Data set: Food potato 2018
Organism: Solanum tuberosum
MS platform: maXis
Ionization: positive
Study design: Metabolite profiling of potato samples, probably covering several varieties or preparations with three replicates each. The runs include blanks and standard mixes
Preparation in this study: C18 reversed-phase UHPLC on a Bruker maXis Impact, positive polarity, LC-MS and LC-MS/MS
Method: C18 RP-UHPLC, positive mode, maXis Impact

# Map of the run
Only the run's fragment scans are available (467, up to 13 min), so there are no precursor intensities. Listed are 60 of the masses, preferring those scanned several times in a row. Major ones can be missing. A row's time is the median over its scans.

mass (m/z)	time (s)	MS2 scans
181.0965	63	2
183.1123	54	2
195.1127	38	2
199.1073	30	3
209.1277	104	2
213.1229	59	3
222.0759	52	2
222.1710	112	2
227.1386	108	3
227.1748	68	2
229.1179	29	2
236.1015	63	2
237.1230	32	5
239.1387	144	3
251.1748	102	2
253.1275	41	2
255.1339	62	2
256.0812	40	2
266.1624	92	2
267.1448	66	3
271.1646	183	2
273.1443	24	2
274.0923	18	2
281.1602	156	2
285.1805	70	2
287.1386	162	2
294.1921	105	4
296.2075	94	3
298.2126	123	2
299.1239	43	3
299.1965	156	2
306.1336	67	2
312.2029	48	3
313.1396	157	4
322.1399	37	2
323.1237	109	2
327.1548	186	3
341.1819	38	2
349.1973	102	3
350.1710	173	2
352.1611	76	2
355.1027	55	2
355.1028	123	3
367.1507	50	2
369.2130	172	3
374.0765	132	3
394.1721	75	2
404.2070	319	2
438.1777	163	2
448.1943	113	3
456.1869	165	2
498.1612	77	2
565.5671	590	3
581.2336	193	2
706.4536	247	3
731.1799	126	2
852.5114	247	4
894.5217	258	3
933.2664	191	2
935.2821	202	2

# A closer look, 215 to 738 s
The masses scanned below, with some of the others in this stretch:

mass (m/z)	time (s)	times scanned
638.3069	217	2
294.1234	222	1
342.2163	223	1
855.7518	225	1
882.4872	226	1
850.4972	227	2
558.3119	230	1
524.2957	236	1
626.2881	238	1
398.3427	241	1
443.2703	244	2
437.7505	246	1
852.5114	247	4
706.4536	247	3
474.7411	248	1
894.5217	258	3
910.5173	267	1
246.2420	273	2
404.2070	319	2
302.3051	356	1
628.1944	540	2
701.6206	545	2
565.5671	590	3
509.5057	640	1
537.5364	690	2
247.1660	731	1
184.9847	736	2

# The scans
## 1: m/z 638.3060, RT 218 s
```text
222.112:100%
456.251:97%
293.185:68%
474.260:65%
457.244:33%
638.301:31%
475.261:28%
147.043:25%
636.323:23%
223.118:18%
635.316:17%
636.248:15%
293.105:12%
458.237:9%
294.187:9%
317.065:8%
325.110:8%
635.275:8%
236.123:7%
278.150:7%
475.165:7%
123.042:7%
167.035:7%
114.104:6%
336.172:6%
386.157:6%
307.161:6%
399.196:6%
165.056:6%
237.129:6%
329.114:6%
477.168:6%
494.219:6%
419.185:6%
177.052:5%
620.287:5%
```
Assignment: Tentatively O=C(CCc1ccc(O)c(O)c1)NCCCCN(CCCNC(=O)CCc1ccc(O)c(O)c1)C(=O)CCc1ccc(O)c(O)c1 (C34H43N3O9, [M+H]+). (p = 0.56). Class: Phenols.
Chance of each structure for C34H43N3O9 [M+H]+:
O=C(CCc1ccc(O)c(O)c1)NCCCCN(CCCNC(=O)CCc1ccc(O)c(O)c1)C(=O)CCc1ccc(O)c(O)c1 (56%)
other (44%)
Fragment ions:
638.301 C34H44N3O9+ (precursor)
477.168 C31H25O5+
475.165 C23H27N2O9+
458.237 C22H36NO9+
456.251 C30H34NO3+
419.185 C26H27O5+
399.196 C20H31O8+
386.157 C21H24NO6+
336.172 C25H22N+
317.065 C16H13O7+
293.185 C16H25N2O3+
293.105 C21H13N2+
278.150 C14H20N3O3+
236.123 C8H18N3O5+
222.112 C12H16NO3+
147.043 C9H7O2+

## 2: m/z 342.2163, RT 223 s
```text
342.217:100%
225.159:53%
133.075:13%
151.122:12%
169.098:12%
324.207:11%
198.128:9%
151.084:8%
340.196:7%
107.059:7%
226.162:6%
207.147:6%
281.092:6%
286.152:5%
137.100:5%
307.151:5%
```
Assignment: Tentative formulas, best first: C20H28N3O2+, score 0.49. Neutral losses: C4H8 to 286.152. Low-mass fragments fit 151.122 C9H15N2+.

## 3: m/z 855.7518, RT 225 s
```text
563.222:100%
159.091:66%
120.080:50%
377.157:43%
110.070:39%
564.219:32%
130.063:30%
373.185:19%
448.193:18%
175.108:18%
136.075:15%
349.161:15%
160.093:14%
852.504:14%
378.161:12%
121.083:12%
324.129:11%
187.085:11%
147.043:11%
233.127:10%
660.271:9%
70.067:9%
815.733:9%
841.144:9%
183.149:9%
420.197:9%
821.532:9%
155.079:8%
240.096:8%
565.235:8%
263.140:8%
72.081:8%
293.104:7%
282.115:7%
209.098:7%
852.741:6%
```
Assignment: Low-mass fragments fit 159.091 C10H11N2+, 120.080 C8H10N+, 72.081 C4H10N+. Commonly read as 159.091 (tryptophan immonium), 120.080 (phenylalanine immonium), though other structures fit.

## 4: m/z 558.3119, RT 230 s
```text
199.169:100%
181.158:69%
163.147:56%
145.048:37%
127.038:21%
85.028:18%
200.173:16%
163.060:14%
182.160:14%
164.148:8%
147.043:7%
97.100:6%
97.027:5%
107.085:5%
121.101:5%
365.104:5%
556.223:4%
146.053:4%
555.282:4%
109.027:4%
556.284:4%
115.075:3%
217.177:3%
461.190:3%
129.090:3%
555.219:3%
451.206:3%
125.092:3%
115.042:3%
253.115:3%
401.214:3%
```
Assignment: Ion C24H48NO13+, likely [M+NH4]+ of C24H44O13; structure open. (p = 0.95).
Fragment ions:
199.169 C12H23O2+
181.158 C12H21O+
163.147 C12H19+
163.060 C6H11O5+
147.043 C9H7O2+
145.048 C6H9O4+
127.038 C6H7O3+
121.101 C9H13+
107.085 C8H11+
97.100 C7H13+
97.027 C5H5O2+
85.028 C4H5O2+

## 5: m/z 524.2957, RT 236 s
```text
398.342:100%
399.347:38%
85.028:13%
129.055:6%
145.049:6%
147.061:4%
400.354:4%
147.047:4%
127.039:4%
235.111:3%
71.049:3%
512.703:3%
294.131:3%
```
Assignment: Low-mass fragments fit 129.055 C6H9O3+, 85.028 C4H5O2+.

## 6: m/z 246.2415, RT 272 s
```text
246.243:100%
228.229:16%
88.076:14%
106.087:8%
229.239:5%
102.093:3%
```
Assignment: The ion is C14H32NO2+. (p = 1.00)

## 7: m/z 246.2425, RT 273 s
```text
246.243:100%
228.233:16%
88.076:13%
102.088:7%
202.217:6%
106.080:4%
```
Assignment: The ion is C14H32NO2+. This scan alone may not settle the call.

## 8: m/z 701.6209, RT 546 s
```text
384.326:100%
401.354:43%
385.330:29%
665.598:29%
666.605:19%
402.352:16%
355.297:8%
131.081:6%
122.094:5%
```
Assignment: Tentative composition C44H81N2O4+. (p = 0.67). Class: Fatty Acyls.
Chance of each structure for C44H80N2O4 [M+H]+:
CCCCCCC(O)CCCCCCCCCCC(=O)NCc1cccc(CNC(=O)CCCCCCCCCCC(O)CCCCCC)c1 (28%)
CCCCCCC(O)CCCCCCCCCCC(=O)NCc1ccc(CNC(=O)CCCCCCCCCCC(O)CCCCCC)cc1 (17%)
CCCCCCCC(O)CCCCCCCCCC(=O)NCc1cccc(CNC(=O)CCCCCCCCCC(O)CCCCCCC)c1 (3%)
other (52%)
Fragment ions:
666.605 C44H78N2O2+•
665.598 C44H77N2O2+
384.326 C26H42NO+
355.297 C25H39O+
131.081 C5H11N2O2+

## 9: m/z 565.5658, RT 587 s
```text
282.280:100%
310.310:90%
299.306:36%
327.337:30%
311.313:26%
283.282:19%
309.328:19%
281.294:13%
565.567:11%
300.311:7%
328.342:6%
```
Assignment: The ion is C36H73N2O2+. (p = 1.00). Class: Fatty Acyls.
Fragment ions:
565.567 C36H73N2O2+ (precursor)
327.337 C20H43N2O+
310.310 C20H40NO+
299.306 C18H39N2O+
281.294 C18H37N2+

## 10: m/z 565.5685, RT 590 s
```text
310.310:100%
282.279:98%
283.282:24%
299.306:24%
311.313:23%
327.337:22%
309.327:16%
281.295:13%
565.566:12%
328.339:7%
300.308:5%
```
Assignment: Likely N-[2-(hexadecanoylamino)ethyl]octadecanamide, CCCCCCCCCCCCCCCCCC(=O)NCCNC(=O)CCCCCCCCCCCCCCC or a close isomer (C36H72N2O2, [M+H]+). (p = 0.73). Class: Fatty Acyls.
Fragment ions:
565.566 C36H73N2O2+ (precursor)
327.337 C20H43N2O+
310.310 C20H40NO+
309.327 C20H41N2+
299.306 C18H39N2O+
282.279 C18H36NO+
281.295 C18H37N2+

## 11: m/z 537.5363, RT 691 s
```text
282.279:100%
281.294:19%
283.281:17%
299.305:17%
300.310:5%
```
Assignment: Tentatively N-[2-(hexadecanoylamino)ethyl]hexadecanamide, CCCCCCCCCCCCCCCC(=O)NCCNC(=O)CCCCCCCCCCCCCCC or a related isomer (C34H68N2O2, [M+H]+). (p = 0.68). Class: Fatty Acyls.
Fragment ions:
299.305 C18H39N2O+
282.279 C18H36NO+
281.294 C18H37N2+

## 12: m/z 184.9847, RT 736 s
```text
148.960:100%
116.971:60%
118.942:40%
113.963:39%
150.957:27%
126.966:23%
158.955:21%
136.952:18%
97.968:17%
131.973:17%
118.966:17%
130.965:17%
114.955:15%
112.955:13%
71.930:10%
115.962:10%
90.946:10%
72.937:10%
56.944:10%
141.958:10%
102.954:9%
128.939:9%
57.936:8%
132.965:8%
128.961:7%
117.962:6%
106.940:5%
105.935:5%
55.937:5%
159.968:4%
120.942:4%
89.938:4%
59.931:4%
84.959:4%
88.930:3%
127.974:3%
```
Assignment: Reads as inorganic or metal-containing ion. (p = 0.80)

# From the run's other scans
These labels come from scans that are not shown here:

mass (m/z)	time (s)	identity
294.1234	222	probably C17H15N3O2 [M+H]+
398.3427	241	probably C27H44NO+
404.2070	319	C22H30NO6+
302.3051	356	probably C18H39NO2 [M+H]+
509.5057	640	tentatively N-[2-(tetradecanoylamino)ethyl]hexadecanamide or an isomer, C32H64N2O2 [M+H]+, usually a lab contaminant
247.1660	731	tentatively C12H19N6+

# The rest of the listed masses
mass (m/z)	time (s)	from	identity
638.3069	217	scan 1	tentatively O=C(CCc1ccc(O)c(O)c1)NCCCCN(CCCNC(=O)CCc1ccc(O)c(O)c1)C(=O)CCc1ccc(O)c(O)c1, C34H43N3O9 [M+H]+
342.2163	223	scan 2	not assigned
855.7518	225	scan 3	not assigned
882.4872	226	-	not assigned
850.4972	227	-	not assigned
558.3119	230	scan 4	probably C24H44O13 [M+NH4]+
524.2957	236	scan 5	not assigned
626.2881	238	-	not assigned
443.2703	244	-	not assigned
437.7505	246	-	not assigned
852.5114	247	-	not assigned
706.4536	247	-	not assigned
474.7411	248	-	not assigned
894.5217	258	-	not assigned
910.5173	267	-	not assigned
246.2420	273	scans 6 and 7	C14H32NO2+
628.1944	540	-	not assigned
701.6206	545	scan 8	tentatively C44H81N2O4+
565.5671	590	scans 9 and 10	likely N-[2-(hexadecanoylamino)ethyl]octadecanamide or an isomer, C36H72N2O2 [M+H]+, usually a lab contaminant
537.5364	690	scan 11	tentatively N-[2-(hexadecanoylamino)ethyl]hexadecanamide or an isomer, C34H68N2O2 [M+H]+, usually a lab contaminant
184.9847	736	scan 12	probably an inorganic or metal-containing ion